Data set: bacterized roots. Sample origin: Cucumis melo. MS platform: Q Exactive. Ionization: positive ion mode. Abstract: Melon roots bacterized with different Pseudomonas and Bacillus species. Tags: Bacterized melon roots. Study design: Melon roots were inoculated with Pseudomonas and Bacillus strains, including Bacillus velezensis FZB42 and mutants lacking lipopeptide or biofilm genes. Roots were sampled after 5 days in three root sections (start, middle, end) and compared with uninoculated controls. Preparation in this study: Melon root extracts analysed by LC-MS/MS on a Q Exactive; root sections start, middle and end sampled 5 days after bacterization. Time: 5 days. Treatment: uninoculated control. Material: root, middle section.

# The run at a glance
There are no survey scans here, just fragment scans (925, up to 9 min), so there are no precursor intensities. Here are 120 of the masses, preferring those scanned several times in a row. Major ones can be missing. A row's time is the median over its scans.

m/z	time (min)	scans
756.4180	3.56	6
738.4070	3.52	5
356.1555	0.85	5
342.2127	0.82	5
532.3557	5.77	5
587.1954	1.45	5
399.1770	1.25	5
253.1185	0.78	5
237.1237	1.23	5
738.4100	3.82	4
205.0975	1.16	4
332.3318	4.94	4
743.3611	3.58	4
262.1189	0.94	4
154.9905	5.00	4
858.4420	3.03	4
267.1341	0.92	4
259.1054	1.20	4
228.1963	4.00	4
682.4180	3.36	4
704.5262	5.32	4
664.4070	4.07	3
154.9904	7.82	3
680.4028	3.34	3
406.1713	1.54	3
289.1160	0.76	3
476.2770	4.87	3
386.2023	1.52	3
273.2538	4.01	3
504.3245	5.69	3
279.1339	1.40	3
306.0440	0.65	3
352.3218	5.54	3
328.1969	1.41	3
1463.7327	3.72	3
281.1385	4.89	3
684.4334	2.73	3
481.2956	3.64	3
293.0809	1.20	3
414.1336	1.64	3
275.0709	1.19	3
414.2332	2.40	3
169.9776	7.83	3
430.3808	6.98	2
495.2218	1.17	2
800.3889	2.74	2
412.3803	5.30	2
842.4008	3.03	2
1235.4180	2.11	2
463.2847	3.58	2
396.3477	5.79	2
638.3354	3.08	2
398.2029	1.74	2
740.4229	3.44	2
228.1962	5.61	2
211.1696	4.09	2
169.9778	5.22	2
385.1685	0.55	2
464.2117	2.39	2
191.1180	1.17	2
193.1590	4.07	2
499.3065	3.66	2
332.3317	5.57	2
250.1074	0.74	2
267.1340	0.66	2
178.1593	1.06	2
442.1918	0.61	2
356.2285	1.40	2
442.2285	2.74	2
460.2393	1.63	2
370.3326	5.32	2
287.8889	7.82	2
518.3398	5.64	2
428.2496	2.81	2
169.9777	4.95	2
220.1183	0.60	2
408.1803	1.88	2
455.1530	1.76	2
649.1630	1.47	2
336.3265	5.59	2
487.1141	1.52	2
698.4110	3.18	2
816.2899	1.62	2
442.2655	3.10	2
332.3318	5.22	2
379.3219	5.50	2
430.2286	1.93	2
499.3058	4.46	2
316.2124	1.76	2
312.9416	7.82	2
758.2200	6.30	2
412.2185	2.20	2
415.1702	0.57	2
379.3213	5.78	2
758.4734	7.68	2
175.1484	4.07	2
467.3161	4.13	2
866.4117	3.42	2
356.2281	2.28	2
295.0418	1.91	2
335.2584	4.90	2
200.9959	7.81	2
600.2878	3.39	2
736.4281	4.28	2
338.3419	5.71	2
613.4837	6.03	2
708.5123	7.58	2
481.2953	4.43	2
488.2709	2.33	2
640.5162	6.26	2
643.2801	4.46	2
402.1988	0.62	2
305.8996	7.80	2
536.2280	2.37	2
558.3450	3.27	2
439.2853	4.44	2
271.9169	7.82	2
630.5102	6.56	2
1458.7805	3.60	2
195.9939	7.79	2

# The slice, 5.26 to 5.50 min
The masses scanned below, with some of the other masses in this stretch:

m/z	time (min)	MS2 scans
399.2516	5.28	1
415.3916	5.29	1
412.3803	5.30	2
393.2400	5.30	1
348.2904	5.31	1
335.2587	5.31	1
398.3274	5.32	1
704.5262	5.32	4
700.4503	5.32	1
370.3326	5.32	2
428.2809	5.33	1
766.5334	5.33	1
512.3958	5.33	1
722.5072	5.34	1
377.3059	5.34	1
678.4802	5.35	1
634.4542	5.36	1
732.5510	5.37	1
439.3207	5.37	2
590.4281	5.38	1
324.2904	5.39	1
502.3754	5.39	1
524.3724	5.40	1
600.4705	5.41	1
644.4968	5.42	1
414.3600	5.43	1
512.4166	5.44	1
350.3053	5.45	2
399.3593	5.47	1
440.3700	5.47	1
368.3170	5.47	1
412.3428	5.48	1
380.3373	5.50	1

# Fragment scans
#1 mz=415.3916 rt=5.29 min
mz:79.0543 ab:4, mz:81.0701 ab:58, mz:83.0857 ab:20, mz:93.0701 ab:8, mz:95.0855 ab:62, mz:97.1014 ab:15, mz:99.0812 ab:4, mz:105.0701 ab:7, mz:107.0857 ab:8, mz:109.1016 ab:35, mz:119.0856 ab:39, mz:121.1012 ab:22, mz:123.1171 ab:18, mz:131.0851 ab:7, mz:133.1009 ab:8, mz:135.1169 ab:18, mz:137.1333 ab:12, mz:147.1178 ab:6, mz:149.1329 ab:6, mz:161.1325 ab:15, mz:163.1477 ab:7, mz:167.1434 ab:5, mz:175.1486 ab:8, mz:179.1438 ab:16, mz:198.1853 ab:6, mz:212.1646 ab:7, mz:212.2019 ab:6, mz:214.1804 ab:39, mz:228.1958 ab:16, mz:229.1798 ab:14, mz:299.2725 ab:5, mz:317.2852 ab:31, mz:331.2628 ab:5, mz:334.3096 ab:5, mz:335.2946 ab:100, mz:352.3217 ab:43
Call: By mass alone: 163.1477 C12H19+, 161.1325 C12H17+, 149.1329 C11H17+, 137.1333 C10H17+, 135.1169 C10H15+, 133.1009 C10H13+, 131.0851 C10H11+, 123.1171 C9H15+, 121.1012 C9H13+, 119.0856 C9H11+, 109.1016 C8H13+, 107.0857 C8H11+, 105.0701 C8H9+, 97.1014 C7H13+, 95.0855 C7H11+, 93.0701 C7H9+, 83.0857 C6H11+, 81.0701 C6H9+. No confident formula. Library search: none.

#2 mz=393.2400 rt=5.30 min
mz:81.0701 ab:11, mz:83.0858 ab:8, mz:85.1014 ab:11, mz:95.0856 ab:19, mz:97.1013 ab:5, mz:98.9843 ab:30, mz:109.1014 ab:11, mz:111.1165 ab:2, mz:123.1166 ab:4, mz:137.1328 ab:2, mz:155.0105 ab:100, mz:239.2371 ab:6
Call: The ion is C19H38O6P+. Confidence 0.99.
Peak formulas, by exact mass: 239.2371 C16H31O+; 155.0105 C3H8O5P+; 123.1166 C9H15+; 109.1014 C8H13+; 98.9843 H4O4P+; 97.1013 C7H13+; 95.0856 C7H11+; 85.1014 C6H13+; 83.0858 C6H11+; 81.0701 C6H9+

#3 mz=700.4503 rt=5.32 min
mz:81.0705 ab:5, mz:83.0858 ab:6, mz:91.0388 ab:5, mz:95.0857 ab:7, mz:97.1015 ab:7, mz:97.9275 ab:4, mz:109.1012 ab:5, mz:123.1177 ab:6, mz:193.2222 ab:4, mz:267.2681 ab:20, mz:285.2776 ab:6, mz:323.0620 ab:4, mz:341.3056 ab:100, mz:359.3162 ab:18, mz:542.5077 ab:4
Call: Ion formula probably C33H66NO14+.
Peak formulas, by exact mass: 359.3162 C21H43O4+; 341.3056 C21H41O3+; 267.2681 C18H35O+; 123.1177 C9H15+; 109.1012 C8H13+; 97.1015 C7H13+; 95.0857 C7H11+; 91.0388 C3H7O3+; 83.0858 C6H11+; 81.0705 C6H9+

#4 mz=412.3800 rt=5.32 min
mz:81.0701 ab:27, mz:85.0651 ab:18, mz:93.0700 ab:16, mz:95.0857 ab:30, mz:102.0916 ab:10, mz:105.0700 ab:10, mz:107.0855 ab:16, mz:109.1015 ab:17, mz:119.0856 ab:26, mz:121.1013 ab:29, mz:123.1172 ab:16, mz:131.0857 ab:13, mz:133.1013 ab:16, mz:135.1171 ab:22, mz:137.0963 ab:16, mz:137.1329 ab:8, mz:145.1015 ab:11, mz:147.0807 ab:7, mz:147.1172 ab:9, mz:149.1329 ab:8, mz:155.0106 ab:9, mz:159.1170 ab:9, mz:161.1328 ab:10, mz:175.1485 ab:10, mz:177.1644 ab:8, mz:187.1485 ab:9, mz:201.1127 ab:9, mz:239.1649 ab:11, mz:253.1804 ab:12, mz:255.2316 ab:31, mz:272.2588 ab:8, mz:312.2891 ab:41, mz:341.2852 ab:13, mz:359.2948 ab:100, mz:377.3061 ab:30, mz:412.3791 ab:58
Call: Likely formula C25H49NO3 ([M+H]+, ion C25H50NO3+). A better scan would help confirm this. Confidence 0.73.
Chance of each structure for C25H49NO3 [M+H]+: 16% CCCCCCCCCCCCCC(=O)OCCN1C(C)(C)CC(O)CC1(C)C (in silico); 84% not listed
Peak formulas, by exact mass: 412.3791 C25H50NO3+ precursor; 312.2891 C19H38NO2+; 272.2588 C16H34NO2+; 255.2316 C16H31O2+; 187.1485 C14H19+; 177.1644 C13H21+; 175.1485 C13H19+; 161.1328 C12H17+; 159.1170 C12H15+; 149.1329 C11H17+; 147.1172 C11H15+; 147.0807 C10H11O+; 145.1015 C11H13+; 137.1329 C10H17+; 137.0963 C9H13O+; 135.1171 C10H15+; 133.1013 C10H13+; 131.0857 C10H11+; 123.1172 C9H15+; 121.1013 C9H13+; 119.0856 C9H11+; 109.1015 C8H13+; 107.0855 C8H11+; 105.0700 C8H9+; 102.0916 C5H12NO+; 95.0857 C7H11+; 93.0700 C7H9+; 85.0651 C5H9O+; 81.0701 C6H9+

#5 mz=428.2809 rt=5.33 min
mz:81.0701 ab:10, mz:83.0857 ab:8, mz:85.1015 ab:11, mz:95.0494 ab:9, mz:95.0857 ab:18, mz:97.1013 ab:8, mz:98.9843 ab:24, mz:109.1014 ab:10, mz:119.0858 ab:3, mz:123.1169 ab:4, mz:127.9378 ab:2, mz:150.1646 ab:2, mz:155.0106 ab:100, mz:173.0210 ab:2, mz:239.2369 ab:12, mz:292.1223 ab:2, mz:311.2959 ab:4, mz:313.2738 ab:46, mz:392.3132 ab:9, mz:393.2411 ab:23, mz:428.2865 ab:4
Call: By mass alone: 109.1014 C8H13+, 97.1013 C7H13+, 95.0857 C7H11+, 95.0494 C6H7O+, 85.1015 C6H13+, 83.0857 C6H11+, 81.0701 C6H9+. No confident formula. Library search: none.

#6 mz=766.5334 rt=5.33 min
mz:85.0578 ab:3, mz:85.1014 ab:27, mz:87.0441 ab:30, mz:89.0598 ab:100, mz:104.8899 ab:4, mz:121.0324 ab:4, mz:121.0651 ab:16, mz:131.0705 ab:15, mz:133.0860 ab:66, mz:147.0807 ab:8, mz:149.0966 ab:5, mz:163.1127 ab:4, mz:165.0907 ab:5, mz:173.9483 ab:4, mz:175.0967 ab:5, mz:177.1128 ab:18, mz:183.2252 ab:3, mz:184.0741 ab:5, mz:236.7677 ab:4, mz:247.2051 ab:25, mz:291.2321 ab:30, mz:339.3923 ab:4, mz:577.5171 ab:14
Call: [M+NH4]+ of C39H72O13; a weak lead is CCCCCCCCCc1ccc(OCCOCCOCCOCCOCCOCCOCCOCCOCCOCCOCCOCCO)cc1 or something close to it. Confidence 0.52.
Chance of each structure for C39H72O13 [M+NH4]+: 33% CCCCCCCCCc1ccc(OCCOCCOCCOCCOCCOCCOCCOCCOCCOCCOCCOCCO)cc1; 4% CCCCCCC(C)(C)c1ccc(OCCOCCOCCOCCOCCOCCOCCOCCOCCOCCOCCOCCO)cc1; 63% not listed
Peak formulas, by exact mass: 577.5171 C37H69O4+; 291.2321 C19H31O2+; 247.2051 C17H27O+; 177.1128 C8H17O4+; 175.0967 C8H15O4+; 165.0907 C10H13O2+; 163.1127 C11H15O+; 149.0966 C10H13O+; 147.0807 C10H11O+; 133.0860 C6H13O3+; 131.0705 C6H11O3+; 121.0651 C8H9O+; 89.0598 C4H9O2+; 87.0441 C4H7O2+; 85.1014 C6H13+

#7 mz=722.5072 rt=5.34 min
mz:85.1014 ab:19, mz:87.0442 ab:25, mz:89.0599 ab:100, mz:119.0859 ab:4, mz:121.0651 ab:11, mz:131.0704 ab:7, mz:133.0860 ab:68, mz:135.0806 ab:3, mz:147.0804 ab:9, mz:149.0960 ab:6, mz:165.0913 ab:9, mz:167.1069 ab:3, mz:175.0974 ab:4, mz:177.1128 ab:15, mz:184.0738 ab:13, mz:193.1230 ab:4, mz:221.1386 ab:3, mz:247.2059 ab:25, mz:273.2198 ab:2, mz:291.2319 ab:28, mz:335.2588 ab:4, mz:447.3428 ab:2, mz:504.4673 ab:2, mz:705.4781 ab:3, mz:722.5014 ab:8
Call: [M+NH4]+ of C37H68O12; a weak lead is CCCCCCCCCc1ccc(OCCOCCOCCOCCOCCOCCOCCOCCOCCOCCOCCO)cc1 or something close to it. Confidence 0.52.
Chance of each structure for C37H68O12 [M+NH4]+: 37% CCCCCCCCCc1ccc(OCCOCCOCCOCCOCCOCCOCCOCCOCCOCCOCCO)cc1; 11% CCCCCCC(C)(C)c1ccc(OCCOCCOCCOCCOCCOCCOCCOCCOCCOCCOCCO)cc1; 6% CCC(C)CCC(CC)c1ccc(OCCOCCOCCOCCOCCOCCOCCOCCOCCOCCOCCO)cc1; 46% not listed
Peak formulas, by exact mass: 722.5014 C37H72NO12+ precursor; 291.2319 C19H31O2+; 247.2059 C17H27O+; 177.1128 C8H17O4+; 165.0913 C10H13O2+; 149.0960 C10H13O+; 147.0804 C10H11O+; 133.0860 C6H13O3+; 131.0704 C6H11O3+; 121.0651 C8H9O+; 89.0599 C4H9O2+; 87.0442 C4H7O2+; 85.1014 C6H13+

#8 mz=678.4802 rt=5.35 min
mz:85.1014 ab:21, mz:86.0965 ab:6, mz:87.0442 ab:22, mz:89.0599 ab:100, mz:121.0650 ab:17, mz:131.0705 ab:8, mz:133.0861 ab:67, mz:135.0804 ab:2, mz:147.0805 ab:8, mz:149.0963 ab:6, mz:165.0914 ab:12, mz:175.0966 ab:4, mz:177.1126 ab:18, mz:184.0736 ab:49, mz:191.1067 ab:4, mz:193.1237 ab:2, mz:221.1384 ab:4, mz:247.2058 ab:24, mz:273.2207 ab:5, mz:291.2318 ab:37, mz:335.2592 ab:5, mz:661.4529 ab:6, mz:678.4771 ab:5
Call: By mass alone: 149.0963 C10H13O+, 133.0861 C6H13O3+, 131.0705 C6H11O3+, 121.0650 C8H9O+, 89.0599 C4H9O2+, 87.0442 C4H7O2+, 86.0965 C5H12N+, 85.1014 C6H13+. No confident formula. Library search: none.

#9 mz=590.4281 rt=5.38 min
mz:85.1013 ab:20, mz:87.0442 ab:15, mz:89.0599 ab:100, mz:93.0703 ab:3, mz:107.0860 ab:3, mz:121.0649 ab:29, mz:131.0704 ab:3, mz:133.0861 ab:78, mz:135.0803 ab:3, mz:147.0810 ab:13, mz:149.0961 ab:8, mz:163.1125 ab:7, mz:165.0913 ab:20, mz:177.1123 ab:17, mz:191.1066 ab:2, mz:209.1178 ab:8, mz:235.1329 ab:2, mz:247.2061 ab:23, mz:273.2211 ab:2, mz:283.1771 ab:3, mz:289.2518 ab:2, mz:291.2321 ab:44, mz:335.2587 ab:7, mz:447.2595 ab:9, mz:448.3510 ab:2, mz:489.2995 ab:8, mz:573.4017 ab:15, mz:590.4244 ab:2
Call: [M+NH4]+ of C31H56O9; a weak lead is CCCCCCCCCc1ccc(OCCOCCOCCOCCOCCOCCOCCOCCO)cc1 or something close to it. Confidence 0.52.
Chance of each structure for C31H56O9 [M+NH4]+: 30% CCCCCCCCCc1ccc(OCCOCCOCCOCCOCCOCCOCCOCCO)cc1; 20% CCCCCCC(C)(C)c1ccc(OCCOCCOCCOCCOCCOCCOCCOCCO)cc1; 50% not listed
Peak formulas, by exact mass: 590.4244 C31H60NO9+ precursor; 573.4017 C31H57O9+; 447.2595 C22H39O9+; 291.2321 C19H31O2+; 247.2061 C17H27O+; 209.1178 C12H17O3+; 165.0913 C10H13O2+; 163.1125 C11H15O+; 149.0961 C10H13O+; 147.0810 C10H11O+; 121.0649 C8H9O+; 87.0442 C4H7O2+; 85.1013 C6H13+

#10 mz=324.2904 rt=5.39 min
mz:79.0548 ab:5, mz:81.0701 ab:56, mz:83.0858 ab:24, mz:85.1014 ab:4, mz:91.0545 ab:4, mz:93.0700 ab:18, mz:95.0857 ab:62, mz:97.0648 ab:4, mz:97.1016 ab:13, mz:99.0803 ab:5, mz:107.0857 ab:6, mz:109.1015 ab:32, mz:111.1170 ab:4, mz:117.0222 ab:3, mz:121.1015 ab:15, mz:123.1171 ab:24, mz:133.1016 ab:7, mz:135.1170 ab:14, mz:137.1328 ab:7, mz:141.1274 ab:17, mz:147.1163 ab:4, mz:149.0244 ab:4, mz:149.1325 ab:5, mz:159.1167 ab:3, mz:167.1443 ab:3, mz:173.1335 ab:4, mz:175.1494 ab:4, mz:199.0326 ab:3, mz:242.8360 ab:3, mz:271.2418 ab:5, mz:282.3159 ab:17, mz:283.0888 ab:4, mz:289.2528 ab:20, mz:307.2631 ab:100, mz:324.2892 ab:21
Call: Likely formula C20H34O2 ([M+NH4]+, ion C20H38NO2+). Confidence 0.82.
Peak formulas, by exact mass: 324.2892 C20H38NO2+ precursor; 307.2631 C20H35O2+; 289.2528 C20H33O+; 271.2418 C20H31+; 149.1325 C11H17+; 147.1163 C11H15+; 141.1274 C9H17O+; 137.1328 C10H17+; 135.1170 C10H15+; 133.1016 C10H13+; 123.1171 C9H15+; 121.1015 C9H13+; 111.1170 C8H15+; 109.1015 C8H13+; 107.0857 C8H11+; 99.0803 C6H11O+; 97.1016 C7H13+; 95.0857 C7H11+; 93.0700 C7H9+; 91.0545 C7H7+; 85.1014 C6H13+; 83.0858 C6H11+; 81.0701 C6H9+; 79.0548 C6H7+

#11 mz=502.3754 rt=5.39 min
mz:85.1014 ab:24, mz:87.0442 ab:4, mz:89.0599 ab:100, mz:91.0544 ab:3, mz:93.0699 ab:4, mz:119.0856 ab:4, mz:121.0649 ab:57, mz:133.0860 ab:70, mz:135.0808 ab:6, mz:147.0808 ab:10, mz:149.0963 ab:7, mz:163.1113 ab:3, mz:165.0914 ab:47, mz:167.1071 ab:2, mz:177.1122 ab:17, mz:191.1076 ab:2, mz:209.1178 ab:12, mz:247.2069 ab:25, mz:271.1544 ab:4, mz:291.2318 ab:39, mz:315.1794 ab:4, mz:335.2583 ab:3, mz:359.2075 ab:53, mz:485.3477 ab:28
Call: Likely formula C27H48O7 ([M+NH4]+, ion C27H52NO7+). Confidence 1.00.
Chance of each structure for C27H48O7 [M+NH4]+: 21% CCCCCCC(C)(C)c1ccc(OCCOCCOCCOCCOCCOCCO)cc1; 14% CCCCCCCCCc1ccc(OCCOCCOCCOCCOCCOCCO)cc1; 65% not listed
Peak formulas, by exact mass: 485.3477 C27H49O7+; 359.2075 C18H31O7+; 271.1544 C14H23O5+; 247.2069 C17H27O+; 209.1178 C12H17O3+; 165.0914 C10H13O2+; 149.0963 C10H13O+; 147.0808 C10H11O+; 135.0808 C9H11O+; 121.0649 C8H9O+; 85.1014 C6H13+

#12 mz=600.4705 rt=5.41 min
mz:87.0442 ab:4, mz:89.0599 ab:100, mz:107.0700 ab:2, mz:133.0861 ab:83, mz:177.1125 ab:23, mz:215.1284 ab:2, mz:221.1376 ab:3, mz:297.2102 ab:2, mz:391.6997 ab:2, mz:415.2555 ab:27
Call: Likely Polidocanol, CCCCCCCCCCCCOCCOCCOCCOCCOCCOCCOCCOCCOCCO or a close isomer (C30H62O10, [M+NH4]+). Confidence 0.86. Likely class: Organooxygen compounds.
Peak formulas, by exact mass: 415.2555 C18H39O10+; 177.1125 C8H17O4+; 133.0861 C6H13O3+; 89.0599 C4H9O2+; 87.0442 C4H7O2+

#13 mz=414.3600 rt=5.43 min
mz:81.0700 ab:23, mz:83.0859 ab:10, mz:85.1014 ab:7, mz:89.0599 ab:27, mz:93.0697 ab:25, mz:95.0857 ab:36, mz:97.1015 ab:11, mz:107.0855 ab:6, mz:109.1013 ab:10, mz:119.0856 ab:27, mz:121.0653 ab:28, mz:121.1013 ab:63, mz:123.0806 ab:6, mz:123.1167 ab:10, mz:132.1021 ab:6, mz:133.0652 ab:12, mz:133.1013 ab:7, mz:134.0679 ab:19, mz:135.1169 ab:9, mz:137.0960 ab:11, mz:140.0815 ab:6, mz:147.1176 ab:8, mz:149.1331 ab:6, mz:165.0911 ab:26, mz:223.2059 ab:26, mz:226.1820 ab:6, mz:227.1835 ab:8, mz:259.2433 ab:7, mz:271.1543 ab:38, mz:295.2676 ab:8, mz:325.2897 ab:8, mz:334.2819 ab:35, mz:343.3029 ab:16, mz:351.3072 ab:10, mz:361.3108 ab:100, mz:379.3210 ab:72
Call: By mass alone: 149.1331 C11H17+, 147.1176 C11H15+, 140.0815 C6H10N3O+, 135.1169 C10H15+, 133.1013 C10H13+, 132.1021 C6H14NO2+, 123.1167 C9H15+, 123.0806 C8H11O+, 121.1013 C9H13+, 121.0653 C8H9O+, 119.0856 C9H11+, 109.1013 C8H13+, 107.0855 C8H11+, 97.1015 C7H13+, 95.0857 C7H11+, 93.0697 C7H9+, 89.0599 C4H9O2+, 85.1014 C6H13+, 83.0859 C6H11+, 81.0700 C6H9+. Ranked ion formulas (unconfirmed): C24H48NO4+ 0.30. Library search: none.

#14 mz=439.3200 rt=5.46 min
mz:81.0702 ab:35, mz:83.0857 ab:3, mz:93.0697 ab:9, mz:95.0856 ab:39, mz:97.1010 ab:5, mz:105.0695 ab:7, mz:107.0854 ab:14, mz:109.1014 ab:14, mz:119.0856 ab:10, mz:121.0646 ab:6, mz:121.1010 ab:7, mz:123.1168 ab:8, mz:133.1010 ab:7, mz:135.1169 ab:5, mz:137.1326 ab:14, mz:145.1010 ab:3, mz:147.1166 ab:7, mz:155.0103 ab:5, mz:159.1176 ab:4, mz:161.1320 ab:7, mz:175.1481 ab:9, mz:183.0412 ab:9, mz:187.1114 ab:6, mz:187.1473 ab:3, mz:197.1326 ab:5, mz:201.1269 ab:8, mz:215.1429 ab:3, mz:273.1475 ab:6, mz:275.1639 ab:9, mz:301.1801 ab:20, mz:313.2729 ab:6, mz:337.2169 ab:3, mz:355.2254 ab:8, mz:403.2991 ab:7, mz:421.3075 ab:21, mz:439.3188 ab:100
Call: The ion is C29H43O3+. A better scan would help confirm this. Confidence 0.95.
Peak formulas, by exact mass: 439.3188 C29H43O3+ precursor; 403.2991 C29H39O+; 355.2254 C23H31O3+; 337.2169 C23H29O2+; 313.2729 C19H37O3+; 301.1801 C19H25O3+; 275.1639 C17H23O3+; 273.1475 C17H21O3+; 215.1429 C15H19O+; 201.1269 C14H17O+; 197.1326 C15H17+; 187.1473 C14H19+; 187.1114 C13H15O+; 175.1481 C13H19+; 161.1320 C12H17+; 159.1176 C12H15+; 147.1166 C11H15+; 145.1010 C11H13+; 137.1326 C10H17+; 135.1169 C10H15+; 133.1010 C10H13+; 123.1168 C9H15+; 121.1010 C9H13+; 121.0646 C8H9O+; 119.0856 C9H11+; 109.1014 C8H13+; 107.0854 C8H11+; 105.0695 C8H9+; 97.1010 C7H13+; 95.0856 C7H11+; 93.0697 C7H9+; 83.0857 C6H11+; 81.0702 C6H9+

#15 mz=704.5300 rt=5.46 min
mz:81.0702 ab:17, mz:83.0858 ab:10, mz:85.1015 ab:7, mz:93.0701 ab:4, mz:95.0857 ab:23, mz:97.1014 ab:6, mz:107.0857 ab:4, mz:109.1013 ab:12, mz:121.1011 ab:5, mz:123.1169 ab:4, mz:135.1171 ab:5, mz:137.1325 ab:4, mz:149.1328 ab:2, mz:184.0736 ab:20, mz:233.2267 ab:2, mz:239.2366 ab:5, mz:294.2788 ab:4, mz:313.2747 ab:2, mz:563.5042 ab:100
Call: Ion formula probably C38H74NO10+. This spectrum alone may not be enough to confirm it. Confidence 0.52.
Peak formulas, by exact mass: 563.5042 C36H67O4+; 294.2788 C19H36NO+; 239.2366 C16H31O+; 135.1171 C10H15+; 121.1011 C9H13+; 109.1013 C8H13+; 97.1014 C7H13+; 95.0857 C7H11+; 93.0701 C7H9+; 85.1015 C6H13+; 83.0858 C6H11+; 81.0702 C6H9+

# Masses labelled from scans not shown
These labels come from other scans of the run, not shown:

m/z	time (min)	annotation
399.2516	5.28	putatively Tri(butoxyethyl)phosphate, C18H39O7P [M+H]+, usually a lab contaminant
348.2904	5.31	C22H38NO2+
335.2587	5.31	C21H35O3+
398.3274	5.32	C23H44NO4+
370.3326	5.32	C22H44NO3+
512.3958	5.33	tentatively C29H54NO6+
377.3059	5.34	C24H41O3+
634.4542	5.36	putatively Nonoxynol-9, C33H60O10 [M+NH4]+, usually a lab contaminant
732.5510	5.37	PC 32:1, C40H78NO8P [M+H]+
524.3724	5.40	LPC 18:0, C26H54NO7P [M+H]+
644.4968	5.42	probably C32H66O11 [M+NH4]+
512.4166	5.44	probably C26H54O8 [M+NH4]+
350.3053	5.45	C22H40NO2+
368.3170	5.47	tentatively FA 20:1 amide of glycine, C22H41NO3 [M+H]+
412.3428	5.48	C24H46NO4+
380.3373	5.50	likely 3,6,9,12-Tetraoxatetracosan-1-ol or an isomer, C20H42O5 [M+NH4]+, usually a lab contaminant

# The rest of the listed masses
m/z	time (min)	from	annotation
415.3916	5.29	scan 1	unassigned
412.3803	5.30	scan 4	probably C25H49NO3 [M+H]+
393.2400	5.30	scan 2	C19H38O6P+
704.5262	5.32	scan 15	tentatively C38H74NO10+
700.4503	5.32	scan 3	tentatively C33H66NO14+
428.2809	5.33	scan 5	unassigned
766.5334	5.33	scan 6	tentatively CCCCCCCCCc1ccc(OCCOCCOCCOCCOCCOCCOCCOCCOCCOCCOCCOCCO)cc1 or an isomer, C39H72O13 [M+NH4]+, usually a lab contaminant
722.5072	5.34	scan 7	tentatively CCCCCCCCCc1ccc(OCCOCCOCCOCCOCCOCCOCCOCCOCCOCCOCCO)cc1 or an isomer, C37H68O12 [M+NH4]+, usually a lab contaminant
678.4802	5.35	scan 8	unassigned
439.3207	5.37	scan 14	probably C29H43O3+
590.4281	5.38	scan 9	tentatively CCCCCCCCCc1ccc(OCCOCCOCCOCCOCCOCCOCCOCCO)cc1 or an isomer, C31H56O9 [M+NH4]+, usually a lab contaminant
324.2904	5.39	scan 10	probably C20H34O2 [M+NH4]+
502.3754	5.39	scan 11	probably C27H48O7 [M+NH4]+
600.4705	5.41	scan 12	likely Polidocanol or an isomer, C30H62O10 [M+NH4]+, usually a lab contaminant
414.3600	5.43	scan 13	unassigned
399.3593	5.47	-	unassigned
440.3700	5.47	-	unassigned